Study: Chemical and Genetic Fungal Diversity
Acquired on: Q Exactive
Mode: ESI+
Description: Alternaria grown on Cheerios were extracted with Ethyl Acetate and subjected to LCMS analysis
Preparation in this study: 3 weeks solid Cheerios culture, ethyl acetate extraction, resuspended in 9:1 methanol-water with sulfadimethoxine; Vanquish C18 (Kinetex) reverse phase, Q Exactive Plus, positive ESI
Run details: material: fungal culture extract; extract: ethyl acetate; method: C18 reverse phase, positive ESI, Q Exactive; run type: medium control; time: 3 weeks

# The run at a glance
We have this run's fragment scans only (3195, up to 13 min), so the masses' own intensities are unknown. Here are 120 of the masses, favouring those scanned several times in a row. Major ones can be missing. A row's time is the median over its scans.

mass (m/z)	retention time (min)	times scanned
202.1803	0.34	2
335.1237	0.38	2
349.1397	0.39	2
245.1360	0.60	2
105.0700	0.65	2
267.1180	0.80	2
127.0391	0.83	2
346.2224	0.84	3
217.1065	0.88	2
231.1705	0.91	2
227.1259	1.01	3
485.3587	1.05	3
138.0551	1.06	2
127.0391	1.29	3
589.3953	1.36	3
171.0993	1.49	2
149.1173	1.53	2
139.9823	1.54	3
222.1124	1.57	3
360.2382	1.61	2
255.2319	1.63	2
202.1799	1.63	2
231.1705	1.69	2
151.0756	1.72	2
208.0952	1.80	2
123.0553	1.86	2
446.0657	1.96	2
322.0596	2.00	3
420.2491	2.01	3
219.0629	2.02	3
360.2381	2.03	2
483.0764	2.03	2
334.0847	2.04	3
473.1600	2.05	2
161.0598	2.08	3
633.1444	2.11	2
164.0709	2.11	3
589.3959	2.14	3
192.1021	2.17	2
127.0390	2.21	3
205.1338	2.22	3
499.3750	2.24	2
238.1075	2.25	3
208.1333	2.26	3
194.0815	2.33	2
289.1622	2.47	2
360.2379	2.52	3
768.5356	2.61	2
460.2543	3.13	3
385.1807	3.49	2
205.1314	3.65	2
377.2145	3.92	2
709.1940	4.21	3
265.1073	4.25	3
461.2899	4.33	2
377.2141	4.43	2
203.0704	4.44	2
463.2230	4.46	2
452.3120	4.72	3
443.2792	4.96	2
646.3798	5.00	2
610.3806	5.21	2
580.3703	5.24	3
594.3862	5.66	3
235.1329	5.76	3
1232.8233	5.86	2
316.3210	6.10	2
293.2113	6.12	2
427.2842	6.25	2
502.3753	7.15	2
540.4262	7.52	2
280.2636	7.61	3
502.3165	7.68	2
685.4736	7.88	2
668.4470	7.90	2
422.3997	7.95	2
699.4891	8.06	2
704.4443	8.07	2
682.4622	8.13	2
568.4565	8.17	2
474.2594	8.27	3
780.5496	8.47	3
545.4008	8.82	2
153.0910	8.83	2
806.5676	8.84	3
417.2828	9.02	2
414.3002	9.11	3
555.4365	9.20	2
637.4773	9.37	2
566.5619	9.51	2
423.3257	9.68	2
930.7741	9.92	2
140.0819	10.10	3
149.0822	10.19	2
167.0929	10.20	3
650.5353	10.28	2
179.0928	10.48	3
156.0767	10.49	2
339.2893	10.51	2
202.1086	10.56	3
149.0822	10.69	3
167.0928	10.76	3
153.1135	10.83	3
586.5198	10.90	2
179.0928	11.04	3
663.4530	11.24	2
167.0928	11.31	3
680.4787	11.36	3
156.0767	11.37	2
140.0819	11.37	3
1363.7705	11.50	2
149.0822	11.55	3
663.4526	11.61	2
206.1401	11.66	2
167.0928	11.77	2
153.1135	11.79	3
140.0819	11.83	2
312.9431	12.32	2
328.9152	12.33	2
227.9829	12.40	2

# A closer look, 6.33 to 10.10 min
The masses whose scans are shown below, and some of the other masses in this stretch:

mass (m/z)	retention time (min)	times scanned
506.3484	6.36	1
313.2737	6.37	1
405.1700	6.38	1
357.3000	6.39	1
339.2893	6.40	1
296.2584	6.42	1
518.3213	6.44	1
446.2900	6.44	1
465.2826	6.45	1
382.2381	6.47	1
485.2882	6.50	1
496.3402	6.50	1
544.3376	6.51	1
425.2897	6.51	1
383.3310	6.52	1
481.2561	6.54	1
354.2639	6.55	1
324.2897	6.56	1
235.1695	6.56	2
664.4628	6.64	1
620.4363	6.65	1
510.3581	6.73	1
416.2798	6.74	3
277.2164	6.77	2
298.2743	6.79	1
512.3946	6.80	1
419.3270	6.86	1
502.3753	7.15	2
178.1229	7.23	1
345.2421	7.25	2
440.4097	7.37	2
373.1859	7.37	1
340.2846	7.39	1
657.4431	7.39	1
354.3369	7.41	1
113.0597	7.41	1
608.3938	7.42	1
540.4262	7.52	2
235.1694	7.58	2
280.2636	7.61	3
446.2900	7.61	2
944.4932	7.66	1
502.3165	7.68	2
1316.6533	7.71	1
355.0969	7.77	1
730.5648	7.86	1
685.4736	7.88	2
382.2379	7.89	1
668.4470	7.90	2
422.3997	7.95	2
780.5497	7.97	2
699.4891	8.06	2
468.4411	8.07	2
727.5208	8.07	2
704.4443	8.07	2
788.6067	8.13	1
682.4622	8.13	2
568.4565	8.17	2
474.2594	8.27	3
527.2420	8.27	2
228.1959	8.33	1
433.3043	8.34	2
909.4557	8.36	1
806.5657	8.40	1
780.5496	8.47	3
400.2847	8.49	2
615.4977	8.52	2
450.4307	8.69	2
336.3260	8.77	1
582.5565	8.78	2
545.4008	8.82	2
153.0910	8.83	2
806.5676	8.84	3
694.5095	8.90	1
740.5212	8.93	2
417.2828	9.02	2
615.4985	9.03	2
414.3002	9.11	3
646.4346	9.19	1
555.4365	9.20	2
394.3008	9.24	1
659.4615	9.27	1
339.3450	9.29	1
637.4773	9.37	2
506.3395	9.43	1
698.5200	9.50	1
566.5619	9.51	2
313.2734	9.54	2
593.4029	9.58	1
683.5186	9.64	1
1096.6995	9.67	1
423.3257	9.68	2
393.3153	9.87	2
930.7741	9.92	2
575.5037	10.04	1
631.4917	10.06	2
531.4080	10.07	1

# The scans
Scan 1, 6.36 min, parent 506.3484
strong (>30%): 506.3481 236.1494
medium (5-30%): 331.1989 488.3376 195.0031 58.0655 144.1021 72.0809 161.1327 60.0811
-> Fragments are those of a lyso-DGTS or lyso-DGTA betaine lipid. Mass fits LDGTS 19:5, C29H47NO6, as [M+H]+.
Fragment ions:
506.3481 = C29H48NO6+ (precursor)
488.3376 = C29H46NO5+
236.1494 = C10H22NO5+
161.1327 = C12H17+
144.1021 = C7H14NO2+
72.0809 = C4H10N+
58.0655 = C3H8N+

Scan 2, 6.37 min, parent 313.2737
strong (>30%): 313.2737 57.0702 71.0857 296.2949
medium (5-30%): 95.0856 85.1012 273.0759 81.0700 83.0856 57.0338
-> Ion formula C19H37O3+; adduct and structure open. Confidence 1.00.
Fragment ions:
313.2737 = C19H37O3+ (precursor)
95.0856 = C7H11+
85.1012 = C6H13+
83.0856 = C6H11+
81.0700 = C6H9+
71.0857 = C5H11+
57.0702 = C4H9+
57.0338 = C3H5O+

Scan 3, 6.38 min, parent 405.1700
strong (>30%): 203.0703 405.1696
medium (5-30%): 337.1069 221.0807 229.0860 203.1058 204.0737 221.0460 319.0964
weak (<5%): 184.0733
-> Ion formula C25H25O5+; adduct and structure open. Confidence 0.93.
Fragment ions:
405.1696 = C25H25O5+ (precursor)
337.1069 = C20H17O5+
319.0964 = C20H15O4+
229.0860 = C14H13O3+
221.0807 = C12H13O4+
203.1058 = C13H15O2+
203.0703 = C12H11O3+

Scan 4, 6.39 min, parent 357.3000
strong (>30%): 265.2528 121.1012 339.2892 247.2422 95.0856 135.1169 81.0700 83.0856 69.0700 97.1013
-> Lipid MG 18:1 (C21H40O4, [M+H]+), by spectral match. Compound class: monoacylglycerol.
Fragment ions:
339.2892 = C21H39O3+
265.2528 = C18H33O+
247.2422 = C18H31+
135.1169 = C10H15+
121.1012 = C9H13+
97.1013 = C7H13+
95.0856 = C7H11+
83.0856 = C6H11+
81.0700 = C6H9+
69.0700 = C5H9+

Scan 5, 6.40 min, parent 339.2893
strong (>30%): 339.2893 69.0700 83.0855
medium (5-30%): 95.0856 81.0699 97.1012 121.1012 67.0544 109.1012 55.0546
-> Appears at about the same time as scan 4, and together they fit one molecule, C21H40O4, as [M+H]+ there and [M+H-H2O]+ here. The ion is then C21H39O3+.
Fragment ions:
339.2893 = C21H39O3+ (precursor)
121.1012 = C9H13+
109.1012 = C8H13+
97.1012 = C7H13+
95.0856 = C7H11+
83.0855 = C6H11+
81.0699 = C6H9+
69.0700 = C5H9+
67.0544 = C5H7+
55.0546 = C4H7+

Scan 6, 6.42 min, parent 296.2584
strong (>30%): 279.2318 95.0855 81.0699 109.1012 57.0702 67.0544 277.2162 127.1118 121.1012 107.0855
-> Ion formula C18H34NO2+; adduct and structure open. Confidence 1.00.
Fragment ions:
279.2318 = C18H31O2+
127.1118 = C8H15O+
121.1012 = C9H13+
109.1012 = C8H13+
107.0855 = C8H11+
95.0855 = C7H11+
81.0699 = C6H9+
67.0544 = C5H7+
57.0702 = C4H9+

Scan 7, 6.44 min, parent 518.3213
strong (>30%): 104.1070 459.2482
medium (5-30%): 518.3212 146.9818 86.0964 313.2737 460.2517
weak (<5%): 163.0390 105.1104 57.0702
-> Lipid LPC 16:0 (C24H50NO7P, [M+Na]+), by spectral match. Branching and the place of the chain on the backbone are not determined. Class: lysophosphatidylcholine.
Fragment ions:
518.3212 = C24H50NNaO7P+ (precursor)
459.2482 = C21H41NaO7P+
313.2737 = C19H37O3+
146.9818 = C2H5NaO4P+
104.1070 = C5H14NO+
86.0964 = C5H12N+
57.0702 = C4H9+

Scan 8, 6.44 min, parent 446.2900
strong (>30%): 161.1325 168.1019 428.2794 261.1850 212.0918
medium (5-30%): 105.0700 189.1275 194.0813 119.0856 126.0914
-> Ion formula C26H40NO5+; adduct and structure open. Confidence 0.98.
Fragment ions:
428.2794 = C26H38NO4+
261.1850 = C17H25O2+
212.0918 = C10H14NO4+
194.0813 = C10H12NO3+
189.1275 = C13H17O+
168.1019 = C9H14NO2+
161.1325 = C12H17+
126.0914 = C7H12NO+
119.0856 = C9H11+
105.0700 = C8H9+

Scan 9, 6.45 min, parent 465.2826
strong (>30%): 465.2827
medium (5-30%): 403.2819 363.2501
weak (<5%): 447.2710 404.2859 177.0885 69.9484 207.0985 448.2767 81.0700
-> C24H42NaO7+; most likely C24H42O7 as [M+Na]+. No structure assigned. Confidence 0.97.
Fragment ions:
465.2827 = C24H42NaO7+ (precursor)
447.2710 = C24H40NaO6+
403.2819 = C23H40NaO4+
363.2501 = C20H36NaO4+
207.0985 = C10H16NaO3+
177.0885 = C9H14NaO2+

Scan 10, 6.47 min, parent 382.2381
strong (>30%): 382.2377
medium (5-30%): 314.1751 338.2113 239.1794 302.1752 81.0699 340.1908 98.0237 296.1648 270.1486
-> Ion formula C24H32NO3+; adduct and structure open. Confidence 1.00.
Fragment ions:
382.2377 = C24H32NO3+ (precursor)
340.1908 = C21H26NO3+
338.2113 = C22H28NO2+
314.1751 = C19H24NO3+
302.1752 = C18H24NO3+
296.1648 = C19H22NO2+
270.1486 = C17H20NO2+
239.1794 = C18H23+
98.0237 = C4H4NO2+
81.0699 = C6H9+

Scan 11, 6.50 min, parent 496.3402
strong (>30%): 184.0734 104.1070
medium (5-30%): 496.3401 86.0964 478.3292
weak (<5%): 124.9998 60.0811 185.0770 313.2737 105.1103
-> Comes out with scan 7, and together they fit one molecule, C24H50NO7P, as [M+Na]+ there and [M+H]+ here. LPC 16:0, C24H50NO7P, [M+H]+; lysophosphatidylcholine by its class-specific fragments.
Fragment ions:
496.3401 = C24H51NO7P+ (precursor)
478.3292 = C24H49NO6P+
184.0734 = C5H15NO4P+
124.9998 = C2H6O4P+
104.1070 = C5H14NO+
86.0964 = C5H12N+
60.0811 = C3H10N+

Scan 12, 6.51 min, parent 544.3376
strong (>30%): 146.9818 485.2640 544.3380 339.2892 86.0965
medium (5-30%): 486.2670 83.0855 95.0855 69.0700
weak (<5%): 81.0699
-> Lipid LPC 18:1 (C26H52NO7P, [M+Na]+); chains and positions are not fixed. Confidence 0.90.
Fragment ions:
544.3380 = C26H52NNaO7P+ (precursor)
485.2640 = C23H43NaO7P+
339.2892 = C21H39O3+
146.9818 = C2H5NaO4P+
95.0855 = C7H11+
86.0965 = C5H12N+
83.0855 = C6H11+
81.0699 = C6H9+
69.0700 = C5H9+

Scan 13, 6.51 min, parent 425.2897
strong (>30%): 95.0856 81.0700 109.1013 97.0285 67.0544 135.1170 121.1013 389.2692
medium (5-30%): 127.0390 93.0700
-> Ion formula C24H41O6+; adduct and structure open. Confidence 1.00.
Fragment ions:
389.2692 = C24H37O4+
135.1170 = C10H15+
127.0390 = C6H7O3+
121.1013 = C9H13+
109.1013 = C8H13+
97.0285 = C5H5O2+
95.0856 = C7H11+
93.0700 = C7H9+
81.0700 = C6H9+
67.0544 = C5H7+

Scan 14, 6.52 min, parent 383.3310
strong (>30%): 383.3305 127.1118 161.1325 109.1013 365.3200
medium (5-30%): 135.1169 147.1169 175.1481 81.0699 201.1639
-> Ion formula C27H43O+; adduct and structure open. Confidence 1.00. Class: Steroids and steroid derivatives.
Candidates for C27H44O2 [M+H-H2O]+, with the chance of each:
0.11 24-oxocholesterol (LMST01010133), CC(C)C(=O)CCC(C)C1CCC2C3CC=C4CC(O)CCC4(C)C3CCC12C
0.89 other
Fragment ions:
383.3305 = C27H43O+ (precursor)
365.3200 = C27H41+
201.1639 = C15H21+
175.1481 = C13H19+
161.1325 = C12H17+
147.1169 = C11H15+
135.1169 = C10H15+
127.1118 = C8H15O+
109.1013 = C8H13+
81.0699 = C6H9+

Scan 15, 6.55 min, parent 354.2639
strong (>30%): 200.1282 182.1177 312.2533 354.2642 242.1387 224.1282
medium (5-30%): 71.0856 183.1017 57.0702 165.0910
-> Ion formula C20H36NO4+; adduct and structure open. Confidence 1.00.
Fragment ions:
354.2642 = C20H36NO4+ (precursor)
312.2533 = C18H34NO3+
242.1387 = C12H20NO4+
224.1282 = C12H18NO3+
200.1282 = C10H18NO3+
183.1017 = C10H15O3+
182.1177 = C10H16NO2+
165.0910 = C10H13O2+
71.0856 = C5H11+
57.0702 = C4H9+

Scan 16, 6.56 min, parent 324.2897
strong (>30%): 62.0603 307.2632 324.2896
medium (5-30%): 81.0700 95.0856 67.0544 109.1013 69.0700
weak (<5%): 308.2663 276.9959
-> Lipid NAE 18:2 (C20H37NO2, [M+H]+); chains and positions are not fixed. Confidence 0.97.
Fragment ions:
324.2896 = C20H38NO2+ (precursor)
307.2632 = C20H35O2+
109.1013 = C8H13+
95.0856 = C7H11+
81.0700 = C6H9+
69.0700 = C5H9+
67.0544 = C5H7+
62.0603 = C2H8NO+

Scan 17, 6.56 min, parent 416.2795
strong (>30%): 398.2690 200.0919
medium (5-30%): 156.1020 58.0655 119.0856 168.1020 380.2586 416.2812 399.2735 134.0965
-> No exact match. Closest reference: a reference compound, CCC(C)c1c(O)c(C(=O)C2C3C(C)CC(C)CC3C=CC2C2(C)OC2C)c(O)n1C ([M+H]+ 430.2952), shifted by -14.0157 (-CH2). Likely C25H37NO4, observed as [M+H]+. Likely change: one CH2 fewer (demethylated form or lower homolog). The scaffold is a hypothesis.
Fragment ions:
416.2812 = C25H38NO4+ (precursor)
398.2690 = C25H36NO3+
380.2586 = C25H34NO2+
200.0919 = C9H14NO4+
168.1020 = C9H14NO2+
156.1020 = C8H14NO2+
119.0856 = C9H11+

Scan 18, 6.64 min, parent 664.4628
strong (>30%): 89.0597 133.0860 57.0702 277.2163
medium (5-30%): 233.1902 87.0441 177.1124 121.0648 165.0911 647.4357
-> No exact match. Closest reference: Nonoxynol-9, CCCCCCCCCc1ccc(OCCOCCOCCOCCOCCOCCOCCOCCOCCO)cc1 ([M+NH4]+ 634.4525), shifted by +30.0106 (+CH2O). Likely C34H62O11, observed as [M+NH4]+. The scaffold is a hypothesis.
Fragment ions:
647.4357 = C34H63O11+
277.2163 = C18H29O2+
177.1124 = C8H17O4+
165.0911 = C10H13O2+
133.0860 = C6H13O3+
121.0648 = C8H9O+
89.0597 = C4H9O2+
87.0441 = C4H7O2+
57.0702 = C4H9+

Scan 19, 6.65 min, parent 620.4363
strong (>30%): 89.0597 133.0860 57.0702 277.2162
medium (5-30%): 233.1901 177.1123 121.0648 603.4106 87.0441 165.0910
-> Ion formula C32H62NO10+; adduct and structure open. Confidence 1.00.
Fragment ions:
603.4106 = C32H59O10+
277.2162 = C18H29O2+
233.1901 = C16H25O+
177.1123 = C8H17O4+
165.0910 = C10H13O2+
133.0860 = C6H13O3+
121.0648 = C8H9O+
89.0597 = C4H9O2+
87.0441 = C4H7O2+
57.0702 = C4H9+

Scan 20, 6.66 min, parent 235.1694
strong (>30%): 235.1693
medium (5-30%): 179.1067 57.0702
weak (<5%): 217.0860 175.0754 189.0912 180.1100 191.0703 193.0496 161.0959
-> C15H23O2+; most likely C15H22O2 as [M+H]+. No structure assigned. Confidence 0.95.
Candidates for C15H22O2 [M+H]+, with the chance of each:
0.38 3,5-Ditert-butyl-4-hydroxybenzaldehyde, CC(C)(C)c1cc(C=O)cc(C(C)(C)C)c1O
0.19 3,5-Di-tert-butylsalicylaldehyde, CC(C)(C)c1cc(C=O)c(O)c(C(C)(C)C)c1
0.04 3,5-Di-tert-butylbenzoic acid, CC(C)(C)c1cc(C(=O)O)cc(C(C)(C)C)c1
0.39 other
Fragment ions:
235.1693 = C15H23O2+ (precursor)
179.1067 = C11H15O2+
57.0702 = C4H9+

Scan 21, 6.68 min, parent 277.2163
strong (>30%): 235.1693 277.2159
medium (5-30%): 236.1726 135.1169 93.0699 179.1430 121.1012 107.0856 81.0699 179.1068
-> Ion formula C18H29O2+; adduct and structure open. May be an in-source fragment. Confidence 1.00.
Fragment ions:
277.2159 = C18H29O2+ (precursor)
235.1693 = C15H23O2+
179.1430 = C12H19O+
179.1068 = C11H15O2+
135.1169 = C10H15+
121.1012 = C9H13+
107.0856 = C8H11+
93.0699 = C7H9+
81.0699 = C6H9+

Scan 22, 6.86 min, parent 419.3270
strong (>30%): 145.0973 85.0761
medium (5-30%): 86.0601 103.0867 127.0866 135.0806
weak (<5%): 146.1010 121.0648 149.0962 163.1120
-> Formula C25H42N2O3 ([M+H]+), rings plus double bonds: 6. No structure assigned.
Fragment ions:
145.0973 = C6H13N2O2+
135.0806 = C9H11O+
127.0866 = C6H11N2O+
103.0867 = C4H11N2O+
86.0601 = C4H8NO+
85.0761 = C4H9N2+

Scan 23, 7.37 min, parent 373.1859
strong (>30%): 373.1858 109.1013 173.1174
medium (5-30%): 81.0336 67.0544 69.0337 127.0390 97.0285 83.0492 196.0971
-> Ion formula C18H29O8+; adduct and structure open. Confidence 0.96.
Fragment ions:
373.1858 = C18H29O8+ (precursor)
173.1174 = C9H17O3+
127.0390 = C6H7O3+
109.1013 = C8H13+
97.0285 = C5H5O2+
83.0492 = C5H7O+
81.0336 = C5H5O+
69.0337 = C4H5O+
67.0544 = C5H7+

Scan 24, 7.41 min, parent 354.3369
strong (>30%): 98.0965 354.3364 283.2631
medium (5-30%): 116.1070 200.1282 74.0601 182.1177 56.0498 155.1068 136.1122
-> C22H44NO2+; most likely C22H43NO2 as [M+H]+. No structure assigned. Confidence 0.81. Class: Fatty Acyls.
Fragment ions:
354.3364 = C22H44NO2+ (precursor)
283.2631 = C18H35O2+
155.1068 = C9H15O2+
136.1122 = C9H14N+
116.1070 = C6H14NO+
98.0965 = C6H12N+
74.0601 = C3H8NO+
56.0498 = C3H6N+

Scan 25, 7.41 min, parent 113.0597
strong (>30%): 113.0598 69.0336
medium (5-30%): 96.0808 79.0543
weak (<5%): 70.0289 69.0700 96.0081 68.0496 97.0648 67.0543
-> [M+H-H2O]+ of C6H10O3; best candidate, uncertain: (Hydroxyethyl)methacrylate, C=C(C)C(=O)OCCO. Confidence 0.67.
Candidates for C6H10O3 [M+H-H2O]+, with the chance of each:
0.67 (Hydroxyethyl)methacrylate, C=C(C)C(=O)OCCO
0.33 other
Fragment ions:
113.0598 = C6H9O2+ (precursor)
69.0700 = C5H9+
69.0336 = C4H5O+

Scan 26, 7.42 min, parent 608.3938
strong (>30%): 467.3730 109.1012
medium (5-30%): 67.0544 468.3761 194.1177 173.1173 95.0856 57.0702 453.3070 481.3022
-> Likely the lipid PE 25:1;O (C30H58NO9P, [M+H]+). Confidence 0.72.
Fragment ions:
467.3730 = C28H51O5+
194.1177 = C11H16NO2+
173.1173 = C9H17O3+
109.1012 = C8H13+
95.0856 = C7H11+
67.0544 = C5H7+
57.0702 = C4H9+

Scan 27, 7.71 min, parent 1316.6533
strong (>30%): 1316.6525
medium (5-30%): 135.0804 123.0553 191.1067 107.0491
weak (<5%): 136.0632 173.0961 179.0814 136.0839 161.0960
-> By mass alone: 135.0804 C9H11O+, 123.0553 C6H7N2O+, 107.0491 C7H7O+. Formula: undetermined. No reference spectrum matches.

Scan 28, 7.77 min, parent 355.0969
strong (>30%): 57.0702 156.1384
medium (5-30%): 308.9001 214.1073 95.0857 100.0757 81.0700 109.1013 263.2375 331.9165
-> By mass alone: 109.1013 C8H13+, 100.0757 C5H10NO+, 95.0857 C7H11+, 81.0700 C6H9+, 57.0702 C4H9+. Formula: undetermined. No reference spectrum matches.

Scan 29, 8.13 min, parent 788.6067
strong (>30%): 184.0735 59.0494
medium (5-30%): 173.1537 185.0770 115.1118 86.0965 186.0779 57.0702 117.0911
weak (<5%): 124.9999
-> By mass alone: 173.1537 C10H21O2+, 117.0911 C6H13O2+, 115.1118 C7H15O+, 86.0965 C5H12N+, 59.0494 C3H7O+, 57.0702 C4H9+. Formula: undetermined. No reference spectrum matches.

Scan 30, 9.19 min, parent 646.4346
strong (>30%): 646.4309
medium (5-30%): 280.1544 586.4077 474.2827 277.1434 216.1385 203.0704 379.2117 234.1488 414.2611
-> Formula: undetermined. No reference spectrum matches.

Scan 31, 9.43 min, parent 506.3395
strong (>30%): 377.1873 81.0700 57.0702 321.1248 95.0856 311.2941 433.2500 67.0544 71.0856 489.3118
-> Ion formula C29H49NO4P+; adduct and structure open. This ion alone may not settle the call. Confidence 0.95.
Fragment ions:
489.3118 = C29H46O4P+
433.2500 = C25H38O4P+
377.1873 = C21H30O4P+
321.1248 = C17H22O4P+
95.0856 = C7H11+
81.0700 = C6H9+
71.0856 = C5H11+
67.0544 = C5H7+
57.0702 = C4H9+

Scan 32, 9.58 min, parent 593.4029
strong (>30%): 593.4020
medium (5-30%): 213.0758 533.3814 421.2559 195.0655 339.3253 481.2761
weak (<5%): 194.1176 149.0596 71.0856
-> C32H58NaO8+; most likely C32H58O8 as [M+Na]+. No structure assigned. Confidence 0.92.
Candidates for C32H58O8 [M+Na]+, with the chance of each:
0.27 tris(2-ethylhexyl) 2-acetyloxypropane-1,2,3-tricarboxylate, CCCCC(CC)COC(=O)CC(CC(=O)OCC(CC)CCCC)(OC(C)=O)C(=O)OCC(CC)CCCC
0.10 CC(=O)OC(CC(=O)OCCCCCC(C)C)(CC(=O)OCCCCCC(C)C)C(=O)OCCCCCC(C)C
0.63 other
Fragment ions:
593.4020 = C32H58NaO8+ (precursor)
533.3814 = C30H54NaO6+
481.2761 = C24H42NaO8+
421.2559 = C22H38NaO6+
339.3253 = C22H43O2+
213.0758 = C10H13O5+
195.0655 = C10H11O4+
149.0596 = C9H9O2+
71.0856 = C5H11+

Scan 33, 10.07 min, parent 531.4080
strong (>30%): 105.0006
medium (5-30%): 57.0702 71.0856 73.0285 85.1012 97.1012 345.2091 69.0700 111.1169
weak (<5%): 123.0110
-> Ion formula C30H59O5S+; adduct and structure open. Confidence 1.00. Class: Carboxylic acids and derivatives.
Fragment ions:
345.2091 = C18H33O4S+
123.0110 = C3H7O3S+
111.1169 = C8H15+
105.0006 = C3H5O2S+
97.1012 = C7H13+
85.1012 = C6H13+
73.0285 = C3H5O2+
71.0856 = C5H11+
69.0700 = C5H9+
57.0702 = C4H9+

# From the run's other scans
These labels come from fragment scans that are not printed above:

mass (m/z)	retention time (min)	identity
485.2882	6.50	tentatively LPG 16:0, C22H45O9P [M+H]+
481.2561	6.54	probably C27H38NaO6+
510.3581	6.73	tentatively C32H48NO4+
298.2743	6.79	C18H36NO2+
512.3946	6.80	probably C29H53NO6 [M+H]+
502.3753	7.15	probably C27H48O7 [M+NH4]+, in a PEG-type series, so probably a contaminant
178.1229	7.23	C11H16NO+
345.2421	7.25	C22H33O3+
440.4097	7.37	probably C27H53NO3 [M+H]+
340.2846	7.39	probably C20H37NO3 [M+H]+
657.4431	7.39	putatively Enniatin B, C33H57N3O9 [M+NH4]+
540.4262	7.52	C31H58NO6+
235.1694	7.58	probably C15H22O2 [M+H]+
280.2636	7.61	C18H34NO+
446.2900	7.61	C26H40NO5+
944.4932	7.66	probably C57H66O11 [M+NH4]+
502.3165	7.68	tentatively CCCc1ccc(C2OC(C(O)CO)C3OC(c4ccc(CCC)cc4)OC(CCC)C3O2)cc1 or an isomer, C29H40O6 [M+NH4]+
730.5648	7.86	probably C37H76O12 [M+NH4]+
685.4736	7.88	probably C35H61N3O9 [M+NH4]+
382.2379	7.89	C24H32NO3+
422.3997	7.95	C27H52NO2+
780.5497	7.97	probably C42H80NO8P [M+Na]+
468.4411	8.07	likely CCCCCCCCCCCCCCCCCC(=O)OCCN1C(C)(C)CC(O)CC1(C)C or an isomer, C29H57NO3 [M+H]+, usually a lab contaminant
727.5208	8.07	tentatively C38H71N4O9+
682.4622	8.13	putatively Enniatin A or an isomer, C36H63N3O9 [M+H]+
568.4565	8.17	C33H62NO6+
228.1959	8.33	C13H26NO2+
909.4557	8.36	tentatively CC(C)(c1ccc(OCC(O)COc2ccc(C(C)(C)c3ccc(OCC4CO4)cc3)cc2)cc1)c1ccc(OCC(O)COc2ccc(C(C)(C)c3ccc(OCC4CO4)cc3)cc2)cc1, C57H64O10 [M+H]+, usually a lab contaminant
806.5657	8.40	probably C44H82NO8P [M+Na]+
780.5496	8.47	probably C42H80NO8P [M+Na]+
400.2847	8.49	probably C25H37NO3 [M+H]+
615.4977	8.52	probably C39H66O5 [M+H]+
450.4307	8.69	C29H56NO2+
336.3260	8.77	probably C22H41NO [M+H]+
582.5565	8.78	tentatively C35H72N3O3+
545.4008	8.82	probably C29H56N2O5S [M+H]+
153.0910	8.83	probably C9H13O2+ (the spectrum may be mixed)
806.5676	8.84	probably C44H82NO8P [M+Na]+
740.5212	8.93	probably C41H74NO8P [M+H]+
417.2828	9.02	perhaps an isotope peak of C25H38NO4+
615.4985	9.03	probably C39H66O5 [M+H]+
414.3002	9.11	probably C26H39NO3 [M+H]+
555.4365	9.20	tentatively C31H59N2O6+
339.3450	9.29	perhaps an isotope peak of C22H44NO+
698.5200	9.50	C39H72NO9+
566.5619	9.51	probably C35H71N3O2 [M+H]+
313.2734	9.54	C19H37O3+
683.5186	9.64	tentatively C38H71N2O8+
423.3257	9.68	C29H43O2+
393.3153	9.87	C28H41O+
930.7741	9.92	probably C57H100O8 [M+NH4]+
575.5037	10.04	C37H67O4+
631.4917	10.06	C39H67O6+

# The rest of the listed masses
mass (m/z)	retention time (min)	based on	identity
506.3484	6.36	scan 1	LDGTS 19:5, C29H47NO6 [M+H]+
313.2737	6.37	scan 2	C19H37O3+
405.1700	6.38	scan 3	C25H25O5+
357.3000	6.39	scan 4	putatively MG 18:1, C21H40O4 [M+H]+
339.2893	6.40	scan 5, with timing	probably [M+H-H2O]+ of the molecule that gives 357.3000 (putatively MG 18:1)
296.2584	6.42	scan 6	C18H34NO2+
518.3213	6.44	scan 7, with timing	probably [M+Na]+ of the molecule that gives 496.3402 (LPC 16:0)
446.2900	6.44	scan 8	C26H40NO5+
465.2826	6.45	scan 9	probably C24H42O7 [M+Na]+
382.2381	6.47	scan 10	C24H32NO3+
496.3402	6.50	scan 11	LPC 16:0, C24H50NO7P [M+H]+
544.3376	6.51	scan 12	LPC 18:1, C26H52NO7P [M+Na]+
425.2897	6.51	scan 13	C24H41O6+
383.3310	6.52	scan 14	C27H43O+
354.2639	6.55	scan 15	C20H36NO4+
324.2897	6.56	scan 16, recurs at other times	NAE 18:2, C20H37NO2 [M+H]+ (perhaps background, or a peak's tail)
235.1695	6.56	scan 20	probably C15H22O2 [M+H]+
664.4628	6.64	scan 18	probably C34H62O11 [M+NH4]+, in a PEG-type series, so probably a contaminant
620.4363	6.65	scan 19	C32H62NO10+, in a PEG-type series, so probably a contaminant
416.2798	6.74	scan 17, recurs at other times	probably C25H37NO4 [M+H]+ (perhaps background, or a peak's tail)
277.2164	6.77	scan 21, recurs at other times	C18H29O2+ (perhaps background, or a peak's tail)
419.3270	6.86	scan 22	probably C25H42N2O3 [M+H]+
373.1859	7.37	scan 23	C18H29O8+
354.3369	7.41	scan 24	probably C22H43NO2 [M+H]+
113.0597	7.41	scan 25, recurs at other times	tentatively (Hydroxyethyl)methacrylate, C6H10O3 [M+H-H2O]+, usually a lab contaminant (perhaps background, or a peak's tail)
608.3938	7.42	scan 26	likely PE 25:1;O, C30H58NO9P [M+H]+
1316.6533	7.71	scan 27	unlabelled
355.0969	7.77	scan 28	unlabelled
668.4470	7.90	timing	probably [M+H]+ of the molecule that gives 685.4736 (C35H61N3O9)
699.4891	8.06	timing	probably [M+NH4]+ of the molecule that gives 682.4622 (putatively Enniatin A or an isomer)
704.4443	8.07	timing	probably [M+Na]+ of the molecule that gives 682.4622 (putatively Enniatin A or an isomer)
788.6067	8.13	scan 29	unlabelled
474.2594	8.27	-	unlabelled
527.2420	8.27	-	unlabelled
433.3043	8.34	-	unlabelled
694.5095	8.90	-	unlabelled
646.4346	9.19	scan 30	unlabelled
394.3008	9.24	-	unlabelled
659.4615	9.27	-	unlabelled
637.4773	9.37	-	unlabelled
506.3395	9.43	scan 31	probably C29H49NO4P+
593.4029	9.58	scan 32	probably C32H58O8 [M+Na]+
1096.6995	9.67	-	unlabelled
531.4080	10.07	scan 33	C30H59O5S+

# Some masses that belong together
- At 6.39 min, 2 masses probably come from one molecule, putatively MG 18:1 (C21H40O4): 357.3000 [M+H]+ and 339.2893 [M+H-H2O]+.
- At 6.50 min, 2 masses probably come from one molecule, LPC 16:0 (C24H50NO7P): 496.3402 [M+H]+ and 518.3213 [M+Na]+.
- At 7.88 min, 2 masses probably come from one molecule, C35H61N3O9: 685.4736 [M+NH4]+ and 668.4470 [M+H]+.
- At 8.13 min, 3 masses probably come from one molecule, putatively Enniatin A or an isomer (C36H63N3O9): 682.4622 [M+H]+, 704.4443 [M+Na]+ and 699.4891 [M+NH4]+.